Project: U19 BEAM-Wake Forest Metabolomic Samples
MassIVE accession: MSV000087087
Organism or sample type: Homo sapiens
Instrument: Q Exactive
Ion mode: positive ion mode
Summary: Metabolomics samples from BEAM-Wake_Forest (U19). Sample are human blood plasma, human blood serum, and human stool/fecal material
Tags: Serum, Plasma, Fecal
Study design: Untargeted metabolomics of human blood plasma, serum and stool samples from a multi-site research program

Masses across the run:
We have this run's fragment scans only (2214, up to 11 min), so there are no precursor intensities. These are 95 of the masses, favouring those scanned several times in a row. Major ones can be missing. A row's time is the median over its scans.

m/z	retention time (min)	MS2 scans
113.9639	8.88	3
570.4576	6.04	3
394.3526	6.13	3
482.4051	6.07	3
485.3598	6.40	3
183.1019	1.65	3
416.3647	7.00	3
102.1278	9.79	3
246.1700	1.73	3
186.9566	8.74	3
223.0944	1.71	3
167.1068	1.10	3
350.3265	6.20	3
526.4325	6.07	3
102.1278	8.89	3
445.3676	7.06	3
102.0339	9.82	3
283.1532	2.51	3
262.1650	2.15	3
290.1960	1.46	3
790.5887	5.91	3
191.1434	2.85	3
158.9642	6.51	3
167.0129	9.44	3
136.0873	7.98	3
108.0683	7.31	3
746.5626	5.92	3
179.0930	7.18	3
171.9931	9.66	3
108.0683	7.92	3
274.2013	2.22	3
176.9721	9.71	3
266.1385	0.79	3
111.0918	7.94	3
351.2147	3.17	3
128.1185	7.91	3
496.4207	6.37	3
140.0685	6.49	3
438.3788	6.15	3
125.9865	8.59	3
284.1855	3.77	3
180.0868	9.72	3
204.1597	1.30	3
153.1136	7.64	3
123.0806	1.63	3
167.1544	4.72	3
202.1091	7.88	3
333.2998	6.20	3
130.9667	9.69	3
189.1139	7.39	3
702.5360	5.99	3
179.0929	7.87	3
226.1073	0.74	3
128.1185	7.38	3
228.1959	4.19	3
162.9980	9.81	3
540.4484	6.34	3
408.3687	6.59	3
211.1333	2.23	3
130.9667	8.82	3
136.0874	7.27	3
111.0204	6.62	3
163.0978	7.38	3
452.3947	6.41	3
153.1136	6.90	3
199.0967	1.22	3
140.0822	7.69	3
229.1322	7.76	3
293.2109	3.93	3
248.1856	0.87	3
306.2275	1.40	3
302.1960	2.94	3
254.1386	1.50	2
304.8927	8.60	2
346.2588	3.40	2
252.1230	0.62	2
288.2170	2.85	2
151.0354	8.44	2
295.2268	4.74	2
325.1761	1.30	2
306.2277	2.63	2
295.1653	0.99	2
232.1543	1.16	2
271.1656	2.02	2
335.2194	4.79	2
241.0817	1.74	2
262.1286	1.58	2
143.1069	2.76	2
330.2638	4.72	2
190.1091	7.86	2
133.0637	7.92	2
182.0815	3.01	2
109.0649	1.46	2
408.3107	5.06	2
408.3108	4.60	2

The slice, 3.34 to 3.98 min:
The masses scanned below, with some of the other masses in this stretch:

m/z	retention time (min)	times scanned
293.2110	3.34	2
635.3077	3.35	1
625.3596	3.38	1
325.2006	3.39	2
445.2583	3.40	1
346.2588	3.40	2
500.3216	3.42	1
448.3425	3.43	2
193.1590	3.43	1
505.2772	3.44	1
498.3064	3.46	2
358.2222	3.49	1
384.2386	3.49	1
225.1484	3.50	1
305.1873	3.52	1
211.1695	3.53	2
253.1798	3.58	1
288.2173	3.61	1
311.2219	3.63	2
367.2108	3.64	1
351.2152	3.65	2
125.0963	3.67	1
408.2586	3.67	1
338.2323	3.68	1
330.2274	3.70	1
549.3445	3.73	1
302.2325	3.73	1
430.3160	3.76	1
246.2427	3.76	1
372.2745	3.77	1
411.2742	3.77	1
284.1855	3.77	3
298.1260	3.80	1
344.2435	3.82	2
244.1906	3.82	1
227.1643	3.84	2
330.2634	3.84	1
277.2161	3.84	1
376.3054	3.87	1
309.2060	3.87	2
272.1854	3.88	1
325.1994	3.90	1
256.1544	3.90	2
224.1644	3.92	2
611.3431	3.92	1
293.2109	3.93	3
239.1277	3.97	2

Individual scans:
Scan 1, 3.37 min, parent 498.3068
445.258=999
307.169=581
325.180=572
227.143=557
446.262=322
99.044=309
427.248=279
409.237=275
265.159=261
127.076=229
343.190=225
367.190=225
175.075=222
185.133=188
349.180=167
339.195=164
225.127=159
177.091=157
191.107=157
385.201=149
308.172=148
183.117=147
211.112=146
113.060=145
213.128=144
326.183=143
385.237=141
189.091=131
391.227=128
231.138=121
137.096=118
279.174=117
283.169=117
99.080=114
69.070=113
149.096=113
C26H44NO8+; most likely C26H40O8 as [M+NH4]+. No structure assigned.
Annotated peaks:
  445.258 C26H37O6+ (loss of 2 H2O + NH3)
  427.248 C26H35O5+
  409.237 C26H33O4+
  385.237 C24H33O4+
  385.201 C23H29O5+
  367.190 C23H27O4+
  265.159 C19H21O+
  231.138 C15H19O2+
  227.143 C16H19O+
  225.127 C16H17O+
  213.128 C15H17O+
  211.112 C15H15O+
  191.107 C12H15O2+
  189.091 C12H13O2+
  185.133 C14H17+
  183.117 C14H15+
  177.091 C11H13O2+
  175.075 C11H11O2+
  149.096 C10H13O+
  137.096 C9H13O+
  127.076 C7H11O2+
  113.060 C6H9O2+
  99.080 C6H11O+
  99.044 C5H7O2+
  69.070 C5H9+

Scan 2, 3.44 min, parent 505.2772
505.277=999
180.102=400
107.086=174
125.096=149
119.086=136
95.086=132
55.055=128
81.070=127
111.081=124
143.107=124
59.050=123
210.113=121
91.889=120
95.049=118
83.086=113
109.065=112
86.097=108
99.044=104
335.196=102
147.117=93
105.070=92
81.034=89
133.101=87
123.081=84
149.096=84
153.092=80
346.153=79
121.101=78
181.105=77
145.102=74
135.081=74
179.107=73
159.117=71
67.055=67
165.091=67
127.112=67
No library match. Formula: undetermined. By mass alone: 165.091 C10H13O2+, 159.117 C12H15+, 153.092 C9H13O2+, 149.096 C10H13O+, 147.117 C11H15+, 145.102 C11H13+, 143.107 C8H15O2+, 135.081 C9H11O+, 133.101 C10H13+, 127.112 C8H15O+, 125.096 C8H13O+, 123.081 C8H11O+, 121.101 C9H13+, 119.086 C9H11+, 111.081 C7H11O+, 109.065 C7H9O+, 107.086 C8H11+, 105.070 C8H9+, 99.044 C5H7O2+, 95.086 C7H11+, 95.049 C6H7O+, 86.097 C5H12N+, 83.086 C6H11+, 81.070 C6H9+, 81.034 C5H5O+, 67.055 C5H7+, 59.050 C3H7O+, 55.055 C4H7+. Often a marker: 86.097 (leucine or isoleucine immonium); isomers are possible.

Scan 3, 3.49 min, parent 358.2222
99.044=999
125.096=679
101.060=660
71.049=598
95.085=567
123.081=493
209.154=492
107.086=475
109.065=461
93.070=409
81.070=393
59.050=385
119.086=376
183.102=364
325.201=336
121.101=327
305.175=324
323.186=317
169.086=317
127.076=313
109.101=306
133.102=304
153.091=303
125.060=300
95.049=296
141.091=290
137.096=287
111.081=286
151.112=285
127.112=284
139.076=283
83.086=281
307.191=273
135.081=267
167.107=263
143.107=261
The ion is C18H32NO6+.
Annotated peaks:
  323.186 C18H27O5+ (loss of H2O + NH3)
  305.175 C18H25O4+ (loss of 2 H2O + NH3)
  209.154 C13H21O2+
  183.102 C10H15O3+
  169.086 C9H13O3+
  167.107 C10H15O2+
  153.091 C9H13O2+
  151.112 C10H15O+
  143.107 C8H15O2+
  141.091 C8H13O2+
  139.076 C8H11O2+
  137.096 C9H13O+
  135.081 C9H11O+
  133.102 C10H13+
  127.112 C8H15O+
  127.076 C7H11O2+
  125.096 C8H13O+
  125.060 C7H9O2+
  123.081 C8H11O+
  121.101 C9H13+
  119.086 C9H11+
  111.081 C7H11O+
  109.101 C8H13+
  109.065 C7H9O+
  107.086 C8H11+
  101.060 C5H9O2+
  99.044 C5H7O2+
  95.085 C7H11+
  95.049 C6H7O+
  93.070 C7H9+
  83.086 C6H11+
  81.070 C6H9+
  71.049 C4H7O+
  59.050 C3H7O+

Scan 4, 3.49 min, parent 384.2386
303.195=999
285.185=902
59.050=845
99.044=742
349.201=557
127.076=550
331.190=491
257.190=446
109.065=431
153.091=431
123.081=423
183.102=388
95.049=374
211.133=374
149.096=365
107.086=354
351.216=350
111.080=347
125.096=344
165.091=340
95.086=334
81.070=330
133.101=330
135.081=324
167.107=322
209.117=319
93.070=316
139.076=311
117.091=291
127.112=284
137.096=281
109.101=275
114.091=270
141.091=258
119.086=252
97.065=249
The ion is C20H34NO6+.
Annotated peaks:
  349.201 C20H29O5+ (loss of H2O + NH3)
  331.190 C20H27O4+ (loss of 2 H2O + NH3)
  303.195 C19H27O3+
  285.185 C19H25O2+
  257.190 C18H25O+
  211.133 C12H19O3+
  209.117 C12H17O3+
  183.102 C10H15O3+
  167.107 C10H15O2+
  165.091 C10H13O2+
  153.091 C9H13O2+
  149.096 C10H13O+
  141.091 C8H13O2+
  139.076 C8H11O2+
  137.096 C9H13O+
  135.081 C9H11O+
  133.101 C10H13+
  127.112 C8H15O+
  127.076 C7H11O2+
  125.096 C8H13O+
  123.081 C8H11O+
  119.086 C9H11+
  117.091 C6H13O2+
  111.080 C7H11O+
  109.101 C8H13+
  109.065 C7H9O+
  107.086 C8H11+
  99.044 C5H7O2+
  97.065 C6H9O+
  95.086 C7H11+
  95.049 C6H7O+
  93.070 C7H9+
  81.070 C6H9+
  59.050 C3H7O+

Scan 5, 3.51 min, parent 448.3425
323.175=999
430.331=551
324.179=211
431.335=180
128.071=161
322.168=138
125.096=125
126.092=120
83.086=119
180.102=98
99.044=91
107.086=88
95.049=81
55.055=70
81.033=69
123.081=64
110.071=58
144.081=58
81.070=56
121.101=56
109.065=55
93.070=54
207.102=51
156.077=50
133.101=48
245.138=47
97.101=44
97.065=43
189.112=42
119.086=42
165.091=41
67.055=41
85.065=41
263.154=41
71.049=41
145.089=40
The ion is C27H46NO4+.

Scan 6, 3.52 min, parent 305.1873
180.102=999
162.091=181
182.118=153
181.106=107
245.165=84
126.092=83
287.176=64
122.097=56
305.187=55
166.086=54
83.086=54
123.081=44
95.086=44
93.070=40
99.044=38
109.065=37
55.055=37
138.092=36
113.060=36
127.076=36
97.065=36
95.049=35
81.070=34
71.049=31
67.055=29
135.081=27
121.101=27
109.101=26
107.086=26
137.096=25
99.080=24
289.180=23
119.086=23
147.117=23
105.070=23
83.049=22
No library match. Formula: undetermined. By mass alone: 126.092 C7H12NO+, 122.097 C8H12N+, 83.086 C6H11+.

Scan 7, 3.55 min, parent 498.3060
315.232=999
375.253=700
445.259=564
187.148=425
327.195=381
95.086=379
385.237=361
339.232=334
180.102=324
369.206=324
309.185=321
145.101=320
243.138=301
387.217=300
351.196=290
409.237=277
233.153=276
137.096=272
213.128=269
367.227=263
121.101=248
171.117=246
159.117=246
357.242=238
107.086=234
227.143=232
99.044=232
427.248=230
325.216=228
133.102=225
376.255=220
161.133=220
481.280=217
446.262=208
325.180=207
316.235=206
The ion is C26H44NO8+.
Annotated peaks:
  481.280 C26H41O8+ (loss of NH3)
  445.259 C26H37O6+ (loss of 2 H2O + NH3)
  427.248 C26H35O5+
  409.237 C26H33O4+
  387.217 C23H31O5+
  385.237 C24H33O4+
  375.253 C23H35O4+
  369.206 C23H29O4+
  367.227 C24H31O3+
  357.242 C23H33O3+
  351.196 C23H27O3+
  339.232 C23H31O2+
  315.232 C21H31O2+
  243.138 C16H19O2+
  233.153 C15H21O2+
  227.143 C16H19O+
  213.128 C15H17O+
  187.148 C14H19+
  180.102 C10H14NO2+
  171.117 C13H15+
  161.133 C12H17+
  159.117 C12H15+
  145.101 C11H13+
  137.096 C9H13O+
  133.102 C10H13+
  121.101 C9H13+
  107.086 C8H11+
  99.044 C5H7O2+
  95.086 C7H11+

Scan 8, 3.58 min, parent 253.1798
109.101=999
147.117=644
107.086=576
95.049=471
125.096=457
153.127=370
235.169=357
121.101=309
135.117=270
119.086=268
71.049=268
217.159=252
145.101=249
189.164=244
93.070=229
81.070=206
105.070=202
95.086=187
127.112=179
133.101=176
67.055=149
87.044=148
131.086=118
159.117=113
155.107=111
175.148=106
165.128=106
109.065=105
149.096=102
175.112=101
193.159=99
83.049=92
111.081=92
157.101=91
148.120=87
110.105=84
Level 3: related to the [M+H]+ ion of b-Caryophyllene oxide, C=C1CCC2OC2(C)CCC2C1CC2(C)C, with +O2 (+31.9898 Da). So [M+H]+ of C15H24O3. The scaffold is a hypothesis.
Annotated peaks:
  235.169 C15H23O2+ (loss of H2O)
  175.148 C13H19+ (loss of C2H6O3)
  165.128 C11H17O+ (loss of C4H8O2)
  159.117 C12H15+
  155.107 C9H15O2+ (loss of C6H10O)
  153.127 C10H17O+
  147.117 C11H15+
  135.117 C10H15+
  133.101 C10H13+
  125.096 C8H13O+
  121.101 C9H13+
  119.086 C9H11+
  111.081 C7H11O+
  109.101 C8H13+
  109.065 C7H9O+
  107.086 C8H11+
  105.070 C8H9+
  95.086 C7H11+
  95.049 C6H7O+
  93.070 C7H9+
  87.044 C4H7O2+
  83.049 C5H7O+
  81.070 C6H9+
  71.049 C4H7O+
  67.055 C5H7+

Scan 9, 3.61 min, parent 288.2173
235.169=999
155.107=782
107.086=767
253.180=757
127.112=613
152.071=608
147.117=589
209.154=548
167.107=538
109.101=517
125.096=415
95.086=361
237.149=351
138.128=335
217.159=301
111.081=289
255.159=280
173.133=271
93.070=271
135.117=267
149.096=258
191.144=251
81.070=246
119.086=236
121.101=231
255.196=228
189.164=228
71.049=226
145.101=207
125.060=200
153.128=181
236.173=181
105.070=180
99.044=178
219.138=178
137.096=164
The ion is C15H30NO4+.
Annotated peaks:
  253.180 C15H25O3+ (loss of H2O + NH3)
  235.169 C15H23O2+ (loss of 2 H2O + NH3)
  217.159 C15H21O+
  209.154 C13H21O2+
  191.144 C13H19O+
  189.164 C14H21+
  173.133 C13H17+
  155.107 C9H15O2+
  153.128 C10H17O+
  152.071 C8H10NO2+
  149.096 C10H13O+
  147.117 C11H15+
  145.101 C11H13+
  137.096 C9H13O+
  135.117 C10H15+
  127.112 C8H15O+
  125.096 C8H13O+
  125.060 C7H9O2+
  121.101 C9H13+
  119.086 C9H11+
  111.081 C7H11O+
  109.101 C8H13+
  107.086 C8H11+
  105.070 C8H9+
  99.044 C5H7O2+
  95.086 C7H11+
  93.070 C7H9+
  81.070 C6H9+
  71.049 C4H7O+

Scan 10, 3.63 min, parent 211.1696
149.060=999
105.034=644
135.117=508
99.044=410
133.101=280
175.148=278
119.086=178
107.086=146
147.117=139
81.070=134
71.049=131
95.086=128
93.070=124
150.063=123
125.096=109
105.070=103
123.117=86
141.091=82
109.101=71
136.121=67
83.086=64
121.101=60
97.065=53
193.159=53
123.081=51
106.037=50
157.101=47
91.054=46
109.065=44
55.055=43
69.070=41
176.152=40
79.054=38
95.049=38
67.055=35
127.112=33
C13H23O2+; most likely C13H22O2 as [M+H]+. No structure assigned.
Annotated peaks:
  193.159 C13H21O+ (loss of H2O)
  175.148 C13H19+ (loss of 2 H2O)
  147.117 C11H15+
  141.091 C8H13O2+ (loss of C5H10)
  135.117 C10H15+ (loss of C3H8O2)
  133.101 C10H13+
  125.096 C8H13O+ (loss of C5H10O)
  123.117 C9H15+ (loss of C4H8O2)
  123.081 C8H11O+ (loss of C5H12O)
  121.101 C9H13+ (loss of C4H10O2)
  109.101 C8H13+
  109.065 C7H9O+
  107.086 C8H11+
  105.070 C8H9+
  99.044 C5H7O2+
  97.065 C6H9O+
  95.086 C7H11+
  93.070 C7H9+
  91.054 C7H7+
  83.086 C6H11+
  81.070 C6H9+
  71.049 C4H7O+
  69.070 C5H9+
  55.055 C4H7+

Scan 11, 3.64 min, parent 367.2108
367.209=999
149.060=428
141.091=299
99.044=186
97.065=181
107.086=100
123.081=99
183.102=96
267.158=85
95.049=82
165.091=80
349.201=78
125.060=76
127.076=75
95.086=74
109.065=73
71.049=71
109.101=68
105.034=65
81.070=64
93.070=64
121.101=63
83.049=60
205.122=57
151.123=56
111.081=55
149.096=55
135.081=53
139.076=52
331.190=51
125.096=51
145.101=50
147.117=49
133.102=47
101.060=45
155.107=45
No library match. Ranked ion formulas (unconfirmed): C20H31O6+, score 0.86. Assuming C20H31O6+: assigned ions: 349.201 C20H29O5+, 331.190 C20H27O4+, 205.122 C13H17O2+, 183.102 C10H15O3+, 165.091 C10H13O2+, 155.107 C9H15O2+, 149.096 C10H13O+, 149.060 C9H9O2+, 147.117 C11H15+, 145.101 C11H13+, 141.091 C8H13O2+, 139.076 C8H11O2+, 135.081 C9H11O+, 133.102 C10H13+, 127.076 C7H11O2+, 125.096 C8H13O+, 125.060 C7H9O2+, 123.081 C8H11O+, 121.101 C9H13+, 111.081 C7H11O+, 109.101 C8H13+, 109.065 C7H9O+, 107.086 C8H11+, 105.034 C7H5O+, 101.060 C5H9O2+, 99.044 C5H7O2+, 97.065 C6H9O+, 95.086 C7H11+, 95.049 C6H7O+, 93.070 C7H9+, 83.049 C5H7O+, 81.070 C6H9+, 71.049 C4H7O+. Neutral losses: H2O to 349.201, 2 H2O to 331.190.

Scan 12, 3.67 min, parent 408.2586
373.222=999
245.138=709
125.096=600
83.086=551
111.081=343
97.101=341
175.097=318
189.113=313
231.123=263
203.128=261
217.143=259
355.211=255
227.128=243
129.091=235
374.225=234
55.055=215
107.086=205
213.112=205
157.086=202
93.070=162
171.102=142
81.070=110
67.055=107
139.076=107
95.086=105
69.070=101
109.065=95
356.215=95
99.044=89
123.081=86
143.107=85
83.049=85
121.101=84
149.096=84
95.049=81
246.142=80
C19H38NO8+; most likely C19H34O8 as [M+NH4]+. No structure assigned.
Annotated peaks:
  373.222 C19H33O7+ (loss of H2O + NH3)
  355.211 C19H31O6+ (loss of 2 H2O + NH3)
  245.138 C12H21O5+
  231.123 C11H19O5+
  217.143 C11H21O4+
  213.112 C11H17O4+
  203.128 C10H19O4+
  189.113 C9H17O4+
  175.097 C8H15O4+
  171.102 C9H15O3+
  157.086 C8H13O3+
  149.096 C10H13O+
  143.107 C8H15O2+
  139.076 C8H11O2+
  129.091 C7H13O2+
  125.096 C8H13O+
  123.081 C8H11O+
  121.101 C9H13+
  111.081 C7H11O+
  109.065 C7H9O+
  107.086 C8H11+
  99.044 C5H7O2+
  97.101 C7H13+
  95.086 C7H11+
  95.049 C6H7O+
  93.070 C7H9+
  83.086 C6H11+
  83.049 C5H7O+
  81.070 C6H9+
  69.070 C5H9+
  67.055 C5H7+
  55.055 C4H7+

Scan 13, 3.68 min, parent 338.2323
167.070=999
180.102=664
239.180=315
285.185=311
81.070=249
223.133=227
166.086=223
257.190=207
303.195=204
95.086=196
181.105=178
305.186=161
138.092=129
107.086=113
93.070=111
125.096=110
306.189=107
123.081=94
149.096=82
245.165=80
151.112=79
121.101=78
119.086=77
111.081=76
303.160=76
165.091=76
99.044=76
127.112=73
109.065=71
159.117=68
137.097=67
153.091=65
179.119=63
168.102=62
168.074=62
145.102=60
The ion is C19H32NO4+.
Annotated peaks:
  303.195 C19H27O3+ (loss of H2O + NH3)
  285.185 C19H25O2+ (loss of 2 H2O + NH3)
  257.190 C18H25O+
  239.180 C18H23+
  223.133 C13H19O3+
  180.102 C10H14NO2+
  168.102 C9H14NO2+
  167.070 C9H11O3+
  166.086 C9H12NO2+
  165.091 C10H13O2+
  159.117 C12H15+
  153.091 C9H13O2+
  151.112 C10H15O+
  149.096 C10H13O+
  145.102 C11H13+
  137.097 C9H13O+
  127.112 C8H15O+
  125.096 C8H13O+
  123.081 C8H11O+
  121.101 C9H13+
  119.086 C9H11+
  111.081 C7H11O+
  109.065 C7H9O+
  107.086 C8H11+
  99.044 C5H7O2+
  95.086 C7H11+
  93.070 C7H9+
  81.070 C6H9+

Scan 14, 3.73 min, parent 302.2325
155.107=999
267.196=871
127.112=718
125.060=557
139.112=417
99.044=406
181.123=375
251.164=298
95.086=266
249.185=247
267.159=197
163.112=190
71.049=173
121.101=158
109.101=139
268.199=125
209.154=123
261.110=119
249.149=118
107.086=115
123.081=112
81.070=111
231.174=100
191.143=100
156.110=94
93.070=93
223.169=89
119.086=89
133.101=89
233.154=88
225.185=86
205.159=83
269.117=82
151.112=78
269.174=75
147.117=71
C16H32NO4+; most likely C16H28O4 as [M+NH4]+. No structure assigned.
Annotated peaks:
  267.196 C16H27O3+ (loss of H2O + NH3)
  249.185 C16H25O2+ (loss of 2 H2O + NH3)
  231.174 C16H23O+
  225.185 C14H25O2+ (loss of C2H7NO2)
  223.169 C14H23O2+
  209.154 C13H21O2+
  205.159 C14H21O+
  191.143 C13H19O+
  163.112 C11H15O+
  155.107 C9H15O2+
  151.112 C10H15O+
  147.117 C11H15+
  139.112 C9H15O+
  133.101 C10H13+
  127.112 C8H15O+
  125.060 C7H9O2+
  123.081 C8H11O+
  121.101 C9H13+
  119.086 C9H11+
  109.101 C8H13+
  107.086 C8H11+
  99.044 C5H7O2+
  95.086 C7H11+
  93.070 C7H9+
  81.070 C6H9+
  71.049 C4H7O+

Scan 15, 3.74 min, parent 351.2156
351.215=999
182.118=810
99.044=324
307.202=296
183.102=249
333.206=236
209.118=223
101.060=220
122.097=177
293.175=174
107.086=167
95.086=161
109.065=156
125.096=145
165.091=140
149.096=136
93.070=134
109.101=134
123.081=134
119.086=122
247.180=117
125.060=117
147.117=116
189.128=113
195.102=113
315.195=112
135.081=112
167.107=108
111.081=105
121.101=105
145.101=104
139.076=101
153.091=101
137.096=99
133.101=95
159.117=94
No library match. Formula: undetermined. Neutral losses: H2O to 333.206, 2 H2O to 315.195. By mass alone: 165.091 C10H13O2+, 159.117 C12H15+, 153.091 C9H13O2+, 149.096 C10H13O+, 147.117 C11H15+, 145.101 C11H13+, 139.076 C8H11O2+, 137.096 C9H13O+, 135.081 C9H11O+, 133.101 C10H13+, 125.096 C8H13O+, 125.060 C7H9O2+, 123.081 C8H11O+, 122.097 C8H12N+, 121.101 C9H13+, 119.086 C9H11+, 111.081 C7H11O+, 109.101 C8H13+, 109.065 C7H9O+, 107.086 C8H11+, 101.060 C5H9O2+, 99.044 C5H7O2+, 95.086 C7H11+, 93.070 C7H9+.

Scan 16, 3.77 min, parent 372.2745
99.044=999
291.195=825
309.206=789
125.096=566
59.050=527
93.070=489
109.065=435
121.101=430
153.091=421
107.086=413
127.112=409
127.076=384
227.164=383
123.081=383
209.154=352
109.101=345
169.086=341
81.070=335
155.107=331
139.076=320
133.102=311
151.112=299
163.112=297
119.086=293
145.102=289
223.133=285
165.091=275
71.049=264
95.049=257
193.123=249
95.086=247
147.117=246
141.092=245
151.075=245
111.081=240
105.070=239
Best ion formula, uncertain: C20H38NO5+.
Annotated peaks:
  309.206 C18H29O4+
  291.195 C18H27O3+
  227.164 C13H23O3+
  209.154 C13H21O2+
  193.123 C12H17O2+
  169.086 C9H13O3+
  165.091 C10H13O2+
  163.112 C11H15O+
  155.107 C9H15O2+
  153.091 C9H13O2+
  151.112 C10H15O+
  151.075 C9H11O2+
  147.117 C11H15+
  145.102 C11H13+
  141.092 C8H13O2+
  139.076 C8H11O2+
  133.102 C10H13+
  127.112 C8H15O+
  127.076 C7H11O2+
  125.096 C8H13O+
  123.081 C8H11O+
  121.101 C9H13+
  119.086 C9H11+
  111.081 C7H11O+
  109.101 C8H13+
  109.065 C7H9O+
  107.086 C8H11+
  105.070 C8H9+
  99.044 C5H7O2+
  95.086 C7H11+
  95.049 C6H7O+
  93.070 C7H9+
  81.070 C6H9+
  71.049 C4H7O+
  59.050 C3H7O+

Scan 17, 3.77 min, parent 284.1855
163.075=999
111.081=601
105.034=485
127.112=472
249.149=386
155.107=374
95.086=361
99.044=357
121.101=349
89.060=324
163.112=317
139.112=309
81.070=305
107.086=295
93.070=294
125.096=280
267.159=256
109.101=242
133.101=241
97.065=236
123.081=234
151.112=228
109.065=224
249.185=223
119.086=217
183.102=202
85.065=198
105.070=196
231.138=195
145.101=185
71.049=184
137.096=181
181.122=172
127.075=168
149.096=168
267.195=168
C15H26NO4+; most likely C15H22O4 as [M+NH4]+. No structure assigned.
Annotated peaks:
  267.159 C15H23O4+ (loss of NH3)
  249.149 C15H21O3+ (loss of H2O + NH3)
  231.138 C15H19O2+ (loss of 2 H2O + NH3)
  183.102 C10H15O3+
  181.122 C11H17O2+
  163.112 C11H15O+
  155.107 C9H15O2+
  151.112 C10H15O+
  149.096 C10H13O+
  145.101 C11H13+
  139.112 C9H15O+
  137.096 C9H13O+
  133.101 C10H13+
  127.112 C8H15O+
  127.075 C7H11O2+
  125.096 C8H13O+
  123.081 C8H11O+
  121.101 C9H13+
  119.086 C9H11+
  111.081 C7H11O+
  109.101 C8H13+
  109.065 C7H9O+
  107.086 C8H11+
  105.070 C8H9+
  105.034 C7H5O+
  99.044 C5H7O2+
  97.065 C6H9O+
  95.086 C7H11+
  93.070 C7H9+
  85.065 C5H9O+
  81.070 C6H9+
  71.049 C4H7O+

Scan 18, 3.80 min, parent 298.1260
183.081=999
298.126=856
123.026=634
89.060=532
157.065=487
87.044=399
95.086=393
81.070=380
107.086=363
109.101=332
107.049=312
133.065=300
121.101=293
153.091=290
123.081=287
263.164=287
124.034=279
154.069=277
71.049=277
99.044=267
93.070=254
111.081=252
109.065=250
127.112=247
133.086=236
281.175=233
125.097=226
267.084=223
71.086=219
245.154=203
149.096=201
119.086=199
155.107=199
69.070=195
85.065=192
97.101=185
[M+H]+ of C18H19NOS: Duloxetine, CNCCC(Oc1cccc2ccccc12)c1cccs1, or an isomer much like it. Class: Naphthalenes.
Annotated peaks:
  298.126 C18H20NOS+ precursor
  267.084 C17H15OS+ (loss of CH5N)
  183.081 C13H11O+
  157.065 C11H9O+
  154.069 C8H12NS+
  149.096 C10H13O+
  133.065 C9H9O+
  127.112 C8H15O+
  125.097 C8H13O+
  124.034 C7H8S+•
  123.081 C8H11O+
  123.026 C7H7S+
  121.101 C9H13+
  119.086 C9H11+
  111.081 C7H11O+
  109.101 C8H13+
  109.065 C7H9O+
  107.086 C8H11+
  107.049 C7H7O+
  97.101 C7H13+
  95.086 C7H11+
  93.070 C7H9+
  85.065 C5H9O+
  81.070 C6H9+
  71.086 C5H11+
  71.049 C4H7O+
  69.070 C5H9+
Candidates for C18H19NOS [M+H]+, with the chance of each:
  0.25 Duloxetine, CNCCC(Oc1cccc2ccccc12)c1cccs1
  0.05 N-methyl-3-naphthalen-1-yloxy-3-thiophen-3-ylpropan-1-amine, CNCCC(Oc1cccc2ccccc12)c1ccsc1
  0.70 something else

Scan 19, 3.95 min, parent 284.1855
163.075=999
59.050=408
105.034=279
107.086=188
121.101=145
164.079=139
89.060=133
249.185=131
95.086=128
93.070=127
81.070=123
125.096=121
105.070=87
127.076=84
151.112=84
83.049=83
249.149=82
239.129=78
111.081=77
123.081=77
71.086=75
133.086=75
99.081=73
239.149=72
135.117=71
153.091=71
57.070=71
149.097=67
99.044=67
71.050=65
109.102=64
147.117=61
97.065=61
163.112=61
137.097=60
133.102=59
C15H26NO4+; most likely C15H22O4 as [M+NH4]+. No structure assigned.
Annotated peaks:
  249.149 C15H21O3+ (loss of H2O + NH3)
  239.129 C13H19O4+ (loss of C2H7N)
  163.112 C11H15O+
  153.091 C9H13O2+
  151.112 C10H15O+
  149.097 C10H13O+
  147.117 C11H15+
  137.097 C9H13O+
  135.117 C10H15+
  133.102 C10H13+
  127.076 C7H11O2+
  125.096 C8H13O+
  123.081 C8H11O+
  121.101 C9H13+
  111.081 C7H11O+
  109.102 C8H13+
  107.086 C8H11+
  105.070 C8H9+
  105.034 C7H5O+
  99.081 C6H11O+
  99.044 C5H7O2+
  97.065 C6H9O+
  95.086 C7H11+
  93.070 C7H9+
  83.049 C5H7O+
  81.070 C6H9+
  71.086 C5H11+
  71.050 C4H7O+
  59.050 C3H7O+
  57.070 C4H9+

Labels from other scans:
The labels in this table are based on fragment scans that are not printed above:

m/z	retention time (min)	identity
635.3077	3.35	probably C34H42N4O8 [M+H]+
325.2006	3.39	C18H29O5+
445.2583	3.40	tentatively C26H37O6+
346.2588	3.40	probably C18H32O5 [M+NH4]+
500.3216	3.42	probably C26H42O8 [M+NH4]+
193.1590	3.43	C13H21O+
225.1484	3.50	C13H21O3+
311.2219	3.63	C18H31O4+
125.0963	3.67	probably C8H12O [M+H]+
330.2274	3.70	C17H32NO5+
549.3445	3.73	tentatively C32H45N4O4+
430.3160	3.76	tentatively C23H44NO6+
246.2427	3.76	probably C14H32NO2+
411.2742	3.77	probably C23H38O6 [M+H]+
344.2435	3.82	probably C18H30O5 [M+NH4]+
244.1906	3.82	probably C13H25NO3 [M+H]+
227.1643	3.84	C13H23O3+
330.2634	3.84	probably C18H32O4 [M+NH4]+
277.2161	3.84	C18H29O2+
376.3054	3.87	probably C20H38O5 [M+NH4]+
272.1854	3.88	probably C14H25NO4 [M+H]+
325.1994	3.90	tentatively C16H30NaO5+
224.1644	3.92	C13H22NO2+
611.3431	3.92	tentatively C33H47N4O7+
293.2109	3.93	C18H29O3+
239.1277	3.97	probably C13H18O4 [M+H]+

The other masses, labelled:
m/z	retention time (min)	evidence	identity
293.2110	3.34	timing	probably [M+H-2H2O]+ of the molecule that gives 346.2588 (C18H32O5)
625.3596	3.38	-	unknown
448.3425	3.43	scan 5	probably C27H46NO4+
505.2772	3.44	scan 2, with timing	probably [M+Na]+ of the molecule that gives 500.3216 (C26H42O8)
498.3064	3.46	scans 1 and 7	probably C26H40O8 [M+NH4]+
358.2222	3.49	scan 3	C18H32NO6+
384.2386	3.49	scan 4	C20H34NO6+
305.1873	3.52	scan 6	unknown
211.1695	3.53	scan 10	probably C13H22O2 [M+H]+
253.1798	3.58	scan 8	probably C15H24O3 [M+H]+
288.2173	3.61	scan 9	C15H30NO4+
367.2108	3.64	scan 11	unknown
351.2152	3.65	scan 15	unknown
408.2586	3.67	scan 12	probably C19H34O8 [M+NH4]+
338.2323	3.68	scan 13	C19H32NO4+
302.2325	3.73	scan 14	probably C16H28O4 [M+NH4]+
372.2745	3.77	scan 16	tentatively C20H38NO5+
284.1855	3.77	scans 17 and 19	probably C15H22O4 [M+NH4]+
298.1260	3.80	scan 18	Duloxetine or an isomer, C18H19NOS [M+H]+
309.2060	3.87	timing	probably [M+H-H2O]+ of the molecule that gives 344.2435 (C18H30O5)
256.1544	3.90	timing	probably [M+NH4]+ of the molecule that gives 239.1277 (C13H18O4)

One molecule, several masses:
- At 3.40 min, 2 masses probably come from one molecule, C18H32O5: 346.2588 [M+NH4]+ and 293.2110 [M+H-2H2O]+.
- At 3.42 min, 2 masses probably come from one molecule, C26H42O8: 500.3216 [M+NH4]+ and 505.2772 [M+Na]+.
- At 3.82 min, 2 masses probably come from one molecule, C18H30O5: 344.2435 [M+NH4]+ and 309.2060 [M+H-H2O]+.
- At 3.97 min, 2 masses probably come from one molecule, C13H18O4: 239.1277 [M+H]+ and 256.1544 [M+NH4]+.